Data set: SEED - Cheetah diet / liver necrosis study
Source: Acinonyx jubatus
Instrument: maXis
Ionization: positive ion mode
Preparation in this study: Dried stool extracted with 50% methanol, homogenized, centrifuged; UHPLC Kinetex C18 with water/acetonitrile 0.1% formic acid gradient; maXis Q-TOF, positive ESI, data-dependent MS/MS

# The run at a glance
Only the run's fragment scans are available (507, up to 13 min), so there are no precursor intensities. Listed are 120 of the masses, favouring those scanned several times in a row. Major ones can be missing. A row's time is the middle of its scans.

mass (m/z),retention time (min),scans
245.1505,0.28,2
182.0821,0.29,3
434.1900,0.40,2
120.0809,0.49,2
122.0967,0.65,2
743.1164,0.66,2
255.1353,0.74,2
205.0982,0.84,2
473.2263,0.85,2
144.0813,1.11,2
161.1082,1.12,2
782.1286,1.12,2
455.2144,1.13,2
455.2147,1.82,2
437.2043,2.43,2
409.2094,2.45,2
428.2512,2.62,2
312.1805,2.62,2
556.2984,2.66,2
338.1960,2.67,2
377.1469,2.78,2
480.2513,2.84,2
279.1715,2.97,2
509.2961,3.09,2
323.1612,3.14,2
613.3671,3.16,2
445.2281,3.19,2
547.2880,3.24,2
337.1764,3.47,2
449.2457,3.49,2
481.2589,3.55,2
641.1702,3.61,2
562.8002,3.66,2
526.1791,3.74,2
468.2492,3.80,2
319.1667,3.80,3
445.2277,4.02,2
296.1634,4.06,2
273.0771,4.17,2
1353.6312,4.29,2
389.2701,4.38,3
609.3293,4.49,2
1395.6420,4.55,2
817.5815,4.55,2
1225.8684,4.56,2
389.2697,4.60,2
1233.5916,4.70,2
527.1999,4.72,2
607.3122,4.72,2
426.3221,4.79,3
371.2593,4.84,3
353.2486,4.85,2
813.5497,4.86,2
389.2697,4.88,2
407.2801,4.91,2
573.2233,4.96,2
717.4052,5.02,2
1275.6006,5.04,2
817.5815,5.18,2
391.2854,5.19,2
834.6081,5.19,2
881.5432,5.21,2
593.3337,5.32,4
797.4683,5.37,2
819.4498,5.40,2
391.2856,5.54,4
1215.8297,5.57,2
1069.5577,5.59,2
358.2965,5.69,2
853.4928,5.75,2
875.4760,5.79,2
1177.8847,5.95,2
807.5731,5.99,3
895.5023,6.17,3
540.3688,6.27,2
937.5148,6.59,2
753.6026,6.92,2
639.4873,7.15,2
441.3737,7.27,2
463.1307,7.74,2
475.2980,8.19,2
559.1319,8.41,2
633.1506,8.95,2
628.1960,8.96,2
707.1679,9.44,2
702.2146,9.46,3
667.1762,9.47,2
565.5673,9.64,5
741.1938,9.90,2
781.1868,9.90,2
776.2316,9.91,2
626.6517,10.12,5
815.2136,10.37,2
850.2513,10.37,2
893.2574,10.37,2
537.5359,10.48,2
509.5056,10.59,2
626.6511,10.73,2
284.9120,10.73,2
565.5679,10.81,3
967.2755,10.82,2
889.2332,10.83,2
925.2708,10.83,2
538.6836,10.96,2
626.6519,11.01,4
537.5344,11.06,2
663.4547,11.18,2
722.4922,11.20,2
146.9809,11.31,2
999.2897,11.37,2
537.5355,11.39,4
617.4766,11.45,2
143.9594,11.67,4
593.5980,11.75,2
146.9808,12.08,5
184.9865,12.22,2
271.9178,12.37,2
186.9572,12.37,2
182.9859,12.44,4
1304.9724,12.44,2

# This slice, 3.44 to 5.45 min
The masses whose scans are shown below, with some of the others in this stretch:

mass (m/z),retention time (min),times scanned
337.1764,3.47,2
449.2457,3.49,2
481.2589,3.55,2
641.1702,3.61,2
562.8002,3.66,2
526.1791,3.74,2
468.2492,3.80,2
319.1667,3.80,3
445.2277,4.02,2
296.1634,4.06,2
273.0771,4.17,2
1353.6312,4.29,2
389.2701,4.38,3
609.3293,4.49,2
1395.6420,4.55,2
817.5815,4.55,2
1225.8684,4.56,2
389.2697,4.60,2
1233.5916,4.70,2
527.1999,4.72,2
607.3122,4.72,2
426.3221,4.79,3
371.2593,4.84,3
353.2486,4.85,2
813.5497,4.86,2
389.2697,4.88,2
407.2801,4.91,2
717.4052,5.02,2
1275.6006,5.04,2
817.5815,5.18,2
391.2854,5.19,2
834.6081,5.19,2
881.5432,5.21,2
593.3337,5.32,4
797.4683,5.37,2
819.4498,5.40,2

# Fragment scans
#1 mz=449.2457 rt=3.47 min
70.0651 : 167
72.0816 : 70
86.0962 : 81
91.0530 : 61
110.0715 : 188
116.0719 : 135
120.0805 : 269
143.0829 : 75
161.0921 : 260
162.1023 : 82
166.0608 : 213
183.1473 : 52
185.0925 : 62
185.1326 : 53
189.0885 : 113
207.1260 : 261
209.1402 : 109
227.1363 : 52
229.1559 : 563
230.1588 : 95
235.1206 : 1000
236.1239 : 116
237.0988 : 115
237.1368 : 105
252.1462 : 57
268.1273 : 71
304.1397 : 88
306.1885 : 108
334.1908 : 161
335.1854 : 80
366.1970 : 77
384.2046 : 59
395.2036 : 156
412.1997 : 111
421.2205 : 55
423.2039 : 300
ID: Likely magnesium adduct ion: MgC17H37N4O8+.

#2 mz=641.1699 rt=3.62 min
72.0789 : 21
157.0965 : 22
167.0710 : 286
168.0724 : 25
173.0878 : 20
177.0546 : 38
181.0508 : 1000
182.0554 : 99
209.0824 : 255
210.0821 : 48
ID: Ion formula probably C28H33O17+.
Fragment ions: 209.0824 = C11H13O4+; 181.0508 = C9H9O4+; 167.0710 = C9H11O3+

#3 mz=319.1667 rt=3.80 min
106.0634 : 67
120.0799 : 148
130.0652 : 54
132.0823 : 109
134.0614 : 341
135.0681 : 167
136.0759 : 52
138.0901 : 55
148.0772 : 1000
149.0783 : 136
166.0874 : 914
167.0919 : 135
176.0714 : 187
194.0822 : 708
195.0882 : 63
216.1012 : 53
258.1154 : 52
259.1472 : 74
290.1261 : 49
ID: Ion C17H23N2O4+, likely [M+H]+ of C17H22N2O4; structure open.
Fragment ions: 216.1012 = C13H14NO2+; 194.0822 = C10H12NO3+; 176.0714 = C10H10NO2+; 166.0874 = C9H12NO2+; 148.0772 = C9H10NO+; 136.0759 = C8H10NO+; 135.0681 = C8H9NO+•; 134.0614 = C8H8NO+; 132.0823 = C9H10N+; 130.0652 = C9H8N+

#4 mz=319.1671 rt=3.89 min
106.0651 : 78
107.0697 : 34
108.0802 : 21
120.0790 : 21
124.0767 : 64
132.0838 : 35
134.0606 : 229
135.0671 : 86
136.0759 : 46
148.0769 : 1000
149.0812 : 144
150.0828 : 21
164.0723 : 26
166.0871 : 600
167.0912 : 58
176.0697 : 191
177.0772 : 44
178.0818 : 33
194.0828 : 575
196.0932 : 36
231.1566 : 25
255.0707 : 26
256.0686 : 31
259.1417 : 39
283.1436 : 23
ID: Ion C17H23N2O4+, likely [M+H]+ of C17H22N2O4; structure open.
Fragment ions: 194.0828 = C10H12NO3+; 166.0871 = C9H12NO2+; 148.0769 = C9H10NO+; 136.0759 = C8H10NO+; 134.0606 = C8H8NO+; 124.0767 = C7H10NO+; 106.0651 = C7H8N+

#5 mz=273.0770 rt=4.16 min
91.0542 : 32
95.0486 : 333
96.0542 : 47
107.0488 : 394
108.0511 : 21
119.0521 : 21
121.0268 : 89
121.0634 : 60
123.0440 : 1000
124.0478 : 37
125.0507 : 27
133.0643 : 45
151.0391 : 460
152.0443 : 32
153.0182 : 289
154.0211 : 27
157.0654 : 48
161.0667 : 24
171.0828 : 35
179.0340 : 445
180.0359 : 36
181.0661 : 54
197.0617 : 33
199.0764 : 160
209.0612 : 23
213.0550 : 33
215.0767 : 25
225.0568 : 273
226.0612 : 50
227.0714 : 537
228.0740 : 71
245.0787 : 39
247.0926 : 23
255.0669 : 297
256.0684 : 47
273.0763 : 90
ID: [M+H]+ of C15H12O5; best candidate, uncertain: BIDD:ER0071, O=C1c2c(O)cc(O)cc2OCC1c1ccc(O)cc1.
Chance of each structure for C15H12O5 [M+H]+: BIDD:ER0071, O=C1c2c(O)cc(O)cc2OCC1c1ccc(O)cc1: 0.51; 6-Hydroxydihydrodaidzein, O=C1c2cc(O)c(O)cc2OCC1c1ccc(O)cc1: 0.18; 8-Hydroxydihydrodaidzein, O=C1c2ccc(O)c(O)c2OCC1c1ccc(O)cc1: 0.05; 7,8-dihydroxy-3-(4-hydroxyphenyl)-3,4-dihydrochromen-2-one, O=C1Oc2c(ccc(O)c2O)CC1c1ccc(O)cc1: 0.04; not listed: 0.22
Fragment ions: 273.0763 = C15H13O5+ (precursor); 255.0669 = C15H11O4+ (H2O lost); 227.0714 = C14H11O3+ (CH2O2 lost); 225.0568 = C14H9O3+ (CH4O2 lost); 199.0764 = C13H11O2+ (C2H2O3 lost); 181.0661 = C13H9O+ (C2H4O4 lost); 179.0340 = C9H7O4+ (C6H6O lost); 157.0654 = C11H9O+; 153.0182 = C7H5O4+; 151.0391 = C8H7O3+; 133.0643 = C9H9O+; 123.0440 = C7H7O2+; 107.0488 = C7H7O+; 95.0486 = C6H7O+

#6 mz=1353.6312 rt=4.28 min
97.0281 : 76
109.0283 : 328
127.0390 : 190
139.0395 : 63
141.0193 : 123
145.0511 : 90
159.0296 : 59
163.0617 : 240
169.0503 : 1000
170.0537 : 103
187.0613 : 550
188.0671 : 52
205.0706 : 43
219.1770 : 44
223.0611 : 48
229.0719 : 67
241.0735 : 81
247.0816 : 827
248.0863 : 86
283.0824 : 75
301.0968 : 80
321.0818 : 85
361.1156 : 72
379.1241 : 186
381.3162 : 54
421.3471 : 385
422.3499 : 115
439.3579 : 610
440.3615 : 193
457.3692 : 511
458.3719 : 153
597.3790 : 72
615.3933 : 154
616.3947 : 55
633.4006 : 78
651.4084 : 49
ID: Ion C63H101O31+, likely [M+H]+ of C63H100O31; structure open.
Chance of each structure for C63H100O31 [M+H]+: CC(=O)OCC1OC(OC2C(O)COC(OC3C(O)C(C)(C)CC4C5=CCC6C7(C)CCC(OC8OC(C(=O)O)C(O)C(O)C8OC8OC(CO)C(O)C(O)C8OC8OC(CO)C(O)C(O)C8O)C(C)(CO)C7CCC6(C)C5(C)CCC43C)C2O)C(O)C(O)C1OC(C)=O (in silico): 0.07; CC(=O)OCC1OC(OC2C(O)COC(OC3C(O)C(C)(C)CC4C5=CCC6C7(C)CCC(OC8OC(C(=O)O)C(O)C(O)C8OC8OC(CO)C(O)C(O)C8OC8OC(CO)C(O)C(O)C8O)C(C)(CO)C7CCC6(C)C5(C)CCC43C)C2O)C(O)C(OC(C)=O)C1O (in silico): 0.05; not listed: 0.88
Fragment ions: 457.3692 = C30H49O3+; 439.3579 = C30H47O2+; 421.3471 = C30H45O+; 381.3162 = C27H41O+; 379.1241 = C15H23O11+; 361.1156 = C15H21O10+; 321.0818 = C12H17O10+; 283.0824 = C13H15O7+; 247.0816 = C10H15O7+; 229.0719 = C10H13O6+; 223.0611 = C11H11O5+; 205.0706 = C8H13O6+; 187.0613 = C8H11O5+; 169.0503 = C8H9O4+; 163.0617 = C6H11O5+; 159.0296 = C6H7O5+; 145.0511 = C6H9O4+; 141.0193 = C6H5O4+; 139.0395 = C7H7O3+; 127.0390 = C6H7O3+; 109.0283 = C6H5O2+; 97.0281 = C5H5O2+

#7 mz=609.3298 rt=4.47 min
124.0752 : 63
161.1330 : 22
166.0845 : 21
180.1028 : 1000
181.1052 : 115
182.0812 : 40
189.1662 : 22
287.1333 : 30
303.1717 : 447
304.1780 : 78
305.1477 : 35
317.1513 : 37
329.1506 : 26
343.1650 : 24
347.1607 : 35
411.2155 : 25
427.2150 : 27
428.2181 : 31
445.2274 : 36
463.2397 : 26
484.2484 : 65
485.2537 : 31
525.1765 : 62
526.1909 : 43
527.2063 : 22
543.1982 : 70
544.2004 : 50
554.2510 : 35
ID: Ion C33H45N4O7+, likely [M+H]+ of C33H44N4O7; structure open. Class: Tetrapyrroles and derivatives.
Fragment ions: 304.1780 = C14H26NO6+; 303.1717 = C17H23N2O3+; 182.0812 = C9H12NO3+; 180.1028 = C10H14NO2+; 124.0752 = C7H10NO+

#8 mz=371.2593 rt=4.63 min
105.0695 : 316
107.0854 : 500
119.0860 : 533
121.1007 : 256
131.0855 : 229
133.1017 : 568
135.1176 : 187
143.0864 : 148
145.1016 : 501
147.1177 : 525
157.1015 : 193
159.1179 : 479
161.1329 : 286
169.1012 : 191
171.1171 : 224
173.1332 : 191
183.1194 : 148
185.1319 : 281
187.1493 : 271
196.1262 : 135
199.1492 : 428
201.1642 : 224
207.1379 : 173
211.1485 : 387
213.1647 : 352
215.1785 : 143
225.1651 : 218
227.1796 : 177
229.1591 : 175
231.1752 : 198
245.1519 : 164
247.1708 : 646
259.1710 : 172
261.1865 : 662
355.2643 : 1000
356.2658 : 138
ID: The ion is C24H35O3+.
Fragment ions: 261.1865 = C17H25O2+; 259.1710 = C17H23O2+; 247.1708 = C16H23O2+; 231.1752 = C16H23O+; 229.1591 = C16H21O+; 227.1796 = C17H23+; 225.1651 = C17H21+; 213.1647 = C16H21+; 211.1485 = C16H19+; 207.1379 = C13H19O2+; 201.1642 = C15H21+; 199.1492 = C15H19+; 196.1262 = C15H16+•; 187.1493 = C14H19+; 185.1319 = C14H17+; 173.1332 = C13H17+; 171.1171 = C13H15+; 169.1012 = C13H13+; 161.1329 = C12H17+; 159.1179 = C12H15+; 157.1015 = C12H13+; 147.1177 = C11H15+; 145.1016 = C11H13+; 143.0864 = C11H11+; 135.1176 = C10H15+; 133.1017 = C10H13+; 131.0855 = C10H11+; 121.1007 = C9H13+; 119.0860 = C9H11+; 107.0854 = C8H11+; 105.0695 = C8H9+

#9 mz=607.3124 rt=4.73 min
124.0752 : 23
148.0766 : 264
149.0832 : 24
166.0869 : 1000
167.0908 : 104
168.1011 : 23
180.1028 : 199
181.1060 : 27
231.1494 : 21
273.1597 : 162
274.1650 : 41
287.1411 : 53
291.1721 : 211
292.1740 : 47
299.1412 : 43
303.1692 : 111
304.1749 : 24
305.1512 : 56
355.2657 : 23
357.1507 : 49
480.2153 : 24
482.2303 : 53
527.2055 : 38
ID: Ion C33H43N4O7+, likely [M+H]+ of C33H42N4O7; structure open. Class: Tetrapyrroles and derivatives.
Fragment ions: 482.2303 = C26H32N3O6+; 357.1507 = C24H21O3+; 305.1512 = C16H21N2O4+; 299.1412 = C17H19N2O3+; 291.1721 = C16H23N2O3+; 287.1411 = C16H19N2O3+; 273.1597 = C16H21N2O2+; 180.1028 = C10H14NO2+; 166.0869 = C9H12NO2+; 148.0766 = C9H10NO+

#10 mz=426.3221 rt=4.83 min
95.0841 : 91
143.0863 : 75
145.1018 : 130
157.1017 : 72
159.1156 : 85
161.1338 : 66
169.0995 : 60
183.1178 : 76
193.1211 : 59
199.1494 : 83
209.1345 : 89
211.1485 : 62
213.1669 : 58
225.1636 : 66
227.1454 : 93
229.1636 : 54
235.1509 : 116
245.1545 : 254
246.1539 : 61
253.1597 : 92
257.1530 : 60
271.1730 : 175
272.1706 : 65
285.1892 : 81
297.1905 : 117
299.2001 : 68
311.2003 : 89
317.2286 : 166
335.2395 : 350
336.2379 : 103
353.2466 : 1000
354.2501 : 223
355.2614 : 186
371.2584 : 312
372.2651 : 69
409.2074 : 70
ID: The ion is C24H44NO5+. This scan alone may not settle the call. Some main peaks are unassigned, so the spectrum may be mixed.

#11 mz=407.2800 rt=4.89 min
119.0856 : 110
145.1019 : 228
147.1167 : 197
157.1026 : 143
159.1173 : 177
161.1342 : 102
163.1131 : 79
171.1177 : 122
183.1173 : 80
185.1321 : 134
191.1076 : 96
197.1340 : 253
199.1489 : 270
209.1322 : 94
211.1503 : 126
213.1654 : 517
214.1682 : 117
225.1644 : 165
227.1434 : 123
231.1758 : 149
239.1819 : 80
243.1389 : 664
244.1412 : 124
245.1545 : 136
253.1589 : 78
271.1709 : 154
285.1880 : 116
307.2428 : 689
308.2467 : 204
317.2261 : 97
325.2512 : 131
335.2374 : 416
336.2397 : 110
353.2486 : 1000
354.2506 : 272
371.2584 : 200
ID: Level 2: 3-alpha-7-beta-12-keto | C24H38O5 | [M+H]+ | CC(CCC(=O)O)C1CCC2C3C(O)CC4CC(O)CCC4(C)C3CC(=O)C12C.
Fragment ions: 371.2584 = C24H35O3+ (2 H2O lost); 353.2486 = C24H33O2+ (3 H2O lost); 335.2374 = C24H31O+; 317.2261 = C24H29+; 307.2428 = C23H31+; 245.1545 = C16H21O2+; 231.1758 = C16H23O+; 213.1654 = C16H21+; 211.1503 = C16H19+; 209.1322 = C16H17+; 199.1489 = C15H19+; 197.1340 = C15H17+; 191.1076 = C12H15O2+; 185.1321 = C14H17+; 183.1173 = C14H15+; 171.1177 = C13H15+; 163.1131 = C11H15O+; 159.1173 = C12H15+; 157.1026 = C12H13+; 147.1167 = C11H15+; 145.1019 = C11H13+; 119.0856 = C9H11+

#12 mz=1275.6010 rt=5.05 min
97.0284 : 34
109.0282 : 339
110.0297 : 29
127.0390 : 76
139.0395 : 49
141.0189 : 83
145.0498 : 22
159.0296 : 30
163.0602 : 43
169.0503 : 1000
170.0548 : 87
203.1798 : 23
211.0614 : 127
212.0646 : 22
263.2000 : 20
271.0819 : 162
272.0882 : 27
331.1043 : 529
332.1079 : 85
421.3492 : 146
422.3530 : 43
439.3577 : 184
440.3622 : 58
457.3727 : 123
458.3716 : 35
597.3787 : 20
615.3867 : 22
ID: Likely Soyasaponin Af, CC(=O)OCC1OC(OC2C(O)COC(OC3C(O)C(C)(C)CC4C5=CCC6C7(C)CCC(OC8OC(C(=O)O)C(O)C(O)C8OC8OC(CO)C(O)C(O)C8O)C(C)(CO)C7CCC6(C)C5(C)CCC43C)C2O)C(OC(C)=O)C(OC(C)=O)C1OC(C)=O or a close isomer (C61H94O28, [M+H]+).
Fragment ions: 439.3577 = C30H47O2+; 421.3492 = C30H45O+; 331.1043 = C14H19O9+; 271.0819 = C12H15O7+; 211.0614 = C10H11O5+; 169.0503 = C8H9O4+; 163.0602 = C6H11O5+; 141.0189 = C6H5O4+; 139.0395 = C7H7O3+; 127.0390 = C6H7O3+; 109.0282 = C6H5O2+

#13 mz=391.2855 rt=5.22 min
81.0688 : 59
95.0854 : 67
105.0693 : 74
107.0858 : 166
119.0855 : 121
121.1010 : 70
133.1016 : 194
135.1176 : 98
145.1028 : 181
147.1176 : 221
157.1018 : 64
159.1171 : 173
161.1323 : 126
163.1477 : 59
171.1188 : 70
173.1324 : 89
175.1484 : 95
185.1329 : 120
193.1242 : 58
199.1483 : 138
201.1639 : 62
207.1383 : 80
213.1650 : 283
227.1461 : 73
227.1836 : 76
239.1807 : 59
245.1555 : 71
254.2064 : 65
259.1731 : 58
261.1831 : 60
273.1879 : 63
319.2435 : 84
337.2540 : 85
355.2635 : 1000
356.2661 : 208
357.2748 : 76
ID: Level 2: cholic acid | C24H40O5 | [M+H-H2O]+ | CC(CCC(=O)O)C1CCC2C3C(O)CC4CC(O)CCC4(C)C3CC(O)C12C The spectrum does not separate it from CC(CCC(=O)O)C1CCC2(O)C3C(O)CC4CC(O)CCC4(C)C3CCC12C.
Fragment ions: 355.2635 = C24H35O2+ (2 H2O lost); 337.2540 = C24H33O+ (3 H2O lost); 319.2435 = C24H31+; 245.1555 = C16H21O2+; 213.1650 = C16H21+; 207.1383 = C13H19O2+; 201.1639 = C15H21+; 199.1483 = C15H19+; 193.1242 = C12H17O2+; 185.1329 = C14H17+; 175.1484 = C13H19+; 173.1324 = C13H17+; 161.1323 = C12H17+; 159.1171 = C12H15+; 157.1018 = C12H13+; 147.1176 = C11H15+; 145.1028 = C11H13+; 135.1176 = C10H15+; 133.1016 = C10H13+; 121.1010 = C9H13+; 119.0855 = C9H11+; 107.0858 = C8H11+; 105.0693 = C8H9+; 95.0854 = C7H11+

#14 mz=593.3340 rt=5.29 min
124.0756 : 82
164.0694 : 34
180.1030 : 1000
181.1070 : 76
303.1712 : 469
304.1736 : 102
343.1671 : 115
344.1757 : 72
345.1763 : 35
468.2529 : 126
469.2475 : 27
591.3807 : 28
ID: [M+H]+ of C33H44N4O6; best candidate, uncertain: Urobilinogen, CCC1=C(C)C(Cc2[nH]c(Cc3[nH]c(CC4NC(=O)C(C)=C4CC)c(C)c3CCC(=O)O)c(CCC(=O)O)c2C)NC1=O.
Chance of each structure for C33H44N4O6 [M+H]+: Urobilinogen, CCC1=C(C)C(Cc2[nH]c(Cc3[nH]c(CC4NC(=O)C(C)=C4CC)c(C)c3CCC(=O)O)c(CCC(=O)O)c2C)NC1=O: 0.69; CCC1=C(C)C(Cc2[nH]c(Cc3[nH]c(CC4NC(=O)C(CC)=C4C)c(C)c3CCC(=O)O)c(CCC(=O)O)c2C)NC1=O: 0.06; not listed: 0.25
Fragment ions: 344.1757 = C22H22N3O+; 343.1671 = C19H23N2O4+; 303.1712 = C17H23N2O3+; 180.1030 = C10H14NO2+; 124.0756 = C7H10NO+

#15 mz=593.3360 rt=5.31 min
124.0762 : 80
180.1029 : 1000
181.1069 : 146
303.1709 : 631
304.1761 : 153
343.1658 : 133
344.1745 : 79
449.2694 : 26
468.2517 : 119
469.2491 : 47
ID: [M+H]+ of C33H44N4O6; best candidate, uncertain: Urobilinogen, CCC1=C(C)C(Cc2[nH]c(Cc3[nH]c(CC4NC(=O)C(C)=C4CC)c(C)c3CCC(=O)O)c(CCC(=O)O)c2C)NC1=O.
Chance of each structure for C33H44N4O6 [M+H]+: Urobilinogen, CCC1=C(C)C(Cc2[nH]c(Cc3[nH]c(CC4NC(=O)C(C)=C4CC)c(C)c3CCC(=O)O)c(CCC(=O)O)c2C)NC1=O: 0.65; CCC1=C(C)C(Cc2[nH]c(Cc3[nH]c(CC4NC(=O)C(CC)=C4C)c(C)c3CCC(=O)O)c(CCC(=O)O)c2C)NC1=O: 0.06; not listed: 0.29
Fragment ions: 343.1658 = C19H23N2O4+; 303.1709 = C17H23N2O3+; 180.1029 = C10H14NO2+; 124.0762 = C7H10NO+

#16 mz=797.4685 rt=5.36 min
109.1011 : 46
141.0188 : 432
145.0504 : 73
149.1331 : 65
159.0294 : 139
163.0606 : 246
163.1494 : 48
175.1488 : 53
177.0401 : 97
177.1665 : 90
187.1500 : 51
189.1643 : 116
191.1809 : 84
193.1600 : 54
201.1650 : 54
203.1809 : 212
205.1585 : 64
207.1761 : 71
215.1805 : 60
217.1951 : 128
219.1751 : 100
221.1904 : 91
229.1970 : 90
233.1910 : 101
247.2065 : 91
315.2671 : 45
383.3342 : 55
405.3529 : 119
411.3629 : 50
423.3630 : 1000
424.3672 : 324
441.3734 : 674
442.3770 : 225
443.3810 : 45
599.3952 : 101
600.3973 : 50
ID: [M+H]+ of C42H68O14; a weak lead is Soyasaponin III, CC1(C)CC(O)C2(C)CCC3(C)C(=CCC4C5(C)CCC(OC6OC(C(=O)O)C(O)C(O)C6OC6OC(CO)C(O)C(O)C6O)C(C)(CO)C5CCC43C)C2C1 or something close to it.
Fragment ions: 599.3952 = C36H55O7+; 441.3734 = C30H49O2+; 423.3630 = C30H47O+; 411.3629 = C29H47O+; 405.3529 = C30H45+; 383.3342 = C27H43O+; 247.2065 = C17H27O+; 233.1910 = C16H25O+; 229.1970 = C17H25+; 221.1904 = C15H25O+; 219.1751 = C15H23O+; 217.1951 = C16H25+; 215.1805 = C16H23+; 207.1761 = C14H23O+; 205.1585 = C14H21O+; 203.1809 = C15H23+; 201.1650 = C15H21+; 193.1600 = C13H21O+; 191.1809 = C14H23+; 189.1643 = C14H21+; 187.1500 = C14H19+; 177.0401 = C6H9O6+; 175.1488 = C13H19+; 163.1494 = C12H19+; 163.0606 = C6H11O5+; 159.0294 = C6H7O5+; 149.1331 = C11H17+; 145.0504 = C6H9O4+; 141.0188 = C6H5O4+; 109.1011 = C8H13+

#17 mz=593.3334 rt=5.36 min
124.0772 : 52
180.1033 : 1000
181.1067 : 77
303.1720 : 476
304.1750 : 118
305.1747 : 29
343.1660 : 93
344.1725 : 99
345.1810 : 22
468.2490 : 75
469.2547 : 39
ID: [M+H]+ of C33H44N4O6; best candidate, uncertain: Urobilinogen, CCC1=C(C)C(Cc2[nH]c(Cc3[nH]c(CC4NC(=O)C(C)=C4CC)c(C)c3CCC(=O)O)c(CCC(=O)O)c2C)NC1=O. Class: Tetrapyrroles and derivatives.
Chance of each structure for C33H44N4O6 [M+H]+: Urobilinogen, CCC1=C(C)C(Cc2[nH]c(Cc3[nH]c(CC4NC(=O)C(C)=C4CC)c(C)c3CCC(=O)O)c(CCC(=O)O)c2C)NC1=O: 0.65; CCC1=C(C)C(Cc2[nH]c(Cc3[nH]c(CC4NC(=O)C(CC)=C4C)c(C)c3CCC(=O)O)c(CCC(=O)O)c2C)NC1=O: 0.06; not listed: 0.29
Fragment ions: 468.2490 = C26H34N3O5+; 343.1660 = C19H23N2O4+; 303.1720 = C17H23N2O3+; 180.1033 = C10H14NO2+; 124.0772 = C7H10NO+

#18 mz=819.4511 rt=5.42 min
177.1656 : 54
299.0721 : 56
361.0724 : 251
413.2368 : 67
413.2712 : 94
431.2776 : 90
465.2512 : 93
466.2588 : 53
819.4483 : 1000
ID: Comes out with scan 16, and the two masses fit one molecule, C42H68O14, as [M+H]+ there and [M+Na]+ here. [M+Na]+ of C42H68O14; a weak lead is Soyasaponin III, CC1(C)CC(O)C2(C)CCC3(C)C(=CCC4C5(C)CCC(OC6OC(C(=O)O)C(O)C(O)C6OC6OC(CO)C(O)C(O)C6O)C(C)(CO)C5CCC43C)C2C1 or something close to it. This scan alone may not settle the call.
Fragment ions: 819.4483 = C42H68NaO14+ (precursor); 466.2588 = C25H38O8+•; 465.2512 = C25H37O8+; 413.2712 = C26H37O4+; 413.2368 = C18H37O10+; 361.0724 = C21H13O6+; 299.0721 = C20H11O3+; 177.1656 = C13H21+

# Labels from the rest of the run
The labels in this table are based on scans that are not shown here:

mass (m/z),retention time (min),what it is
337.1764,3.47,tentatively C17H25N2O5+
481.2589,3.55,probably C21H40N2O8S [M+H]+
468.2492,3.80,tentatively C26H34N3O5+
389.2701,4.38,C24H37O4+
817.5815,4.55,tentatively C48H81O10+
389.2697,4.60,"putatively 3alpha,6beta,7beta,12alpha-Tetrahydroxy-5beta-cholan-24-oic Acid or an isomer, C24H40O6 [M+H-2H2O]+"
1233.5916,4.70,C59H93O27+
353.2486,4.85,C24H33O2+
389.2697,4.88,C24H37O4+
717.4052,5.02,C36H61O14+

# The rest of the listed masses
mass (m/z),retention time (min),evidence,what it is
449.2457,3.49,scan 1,probably a magnesium adduct ion
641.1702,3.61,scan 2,tentatively C28H33O17+
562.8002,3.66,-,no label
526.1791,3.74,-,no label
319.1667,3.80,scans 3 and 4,probably C17H22N2O4 [M+H]+
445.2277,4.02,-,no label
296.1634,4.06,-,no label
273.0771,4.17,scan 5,"tentatively BIDD:ER0071, C15H12O5 [M+H]+"
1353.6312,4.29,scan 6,probably C63H100O31 [M+H]+
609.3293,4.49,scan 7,probably C33H44N4O7 [M+H]+
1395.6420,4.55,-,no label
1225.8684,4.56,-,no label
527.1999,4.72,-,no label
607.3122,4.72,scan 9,probably C33H42N4O7 [M+H]+
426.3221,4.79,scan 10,probably C24H44NO5+ (the spectrum may be mixed)
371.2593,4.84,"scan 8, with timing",probably [M+H-2H2O]+ of the molecule that gives 407.2801 (putatively 3-alpha-7-beta-12-keto)
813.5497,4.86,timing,probably [2M+H]+ of the molecule that gives 407.2801 (putatively 3-alpha-7-beta-12-keto)
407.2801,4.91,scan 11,"putatively 3-alpha-7-beta-12-keto, C24H38O5 [M+H]+"
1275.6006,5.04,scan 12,"likely Soyasaponin Af or an isomer, C61H94O28 [M+H]+"
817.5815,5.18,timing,probably [2M+H]+ of the molecule that gives 391.2854 (putatively cholic acid or an isomer)
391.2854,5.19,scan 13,"putatively cholic acid or an isomer, C24H40O5 [M+H-H2O]+"
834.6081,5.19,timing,probably [2M+NH4]+ of the molecule that gives 391.2854 (putatively cholic acid or an isomer)
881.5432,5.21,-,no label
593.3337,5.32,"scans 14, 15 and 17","tentatively Urobilinogen, C33H44N4O6 [M+H]+"
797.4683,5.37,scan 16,"tentatively Soyasaponin III or an isomer, C42H68O14 [M+H]+"
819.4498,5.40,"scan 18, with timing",probably [M+Na]+ of the molecule that gives 797.4683 (tentatively Soyasaponin III or an isomer)

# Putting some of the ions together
- At 4.91 min, 3 masses probably come from one molecule, putatively 3-alpha-7-beta-12-keto (C24H38O5): 407.2801 [M+H]+, 371.2593 [M+H-2H2O]+ and 813.5497 [2M+H]+.
- At 5.19 min, 3 masses probably come from one molecule, putatively cholic acid or an isomer (C24H40O5): 391.2854 [M+H-H2O]+, 817.5815 [2M+H]+ and 834.6081 [2M+NH4]+.
- At 5.37 min, 2 masses probably come from one molecule, tentatively Soyasaponin III or an isomer (C42H68O14): 797.4683 [M+H]+ and 819.4498 [M+Na]+.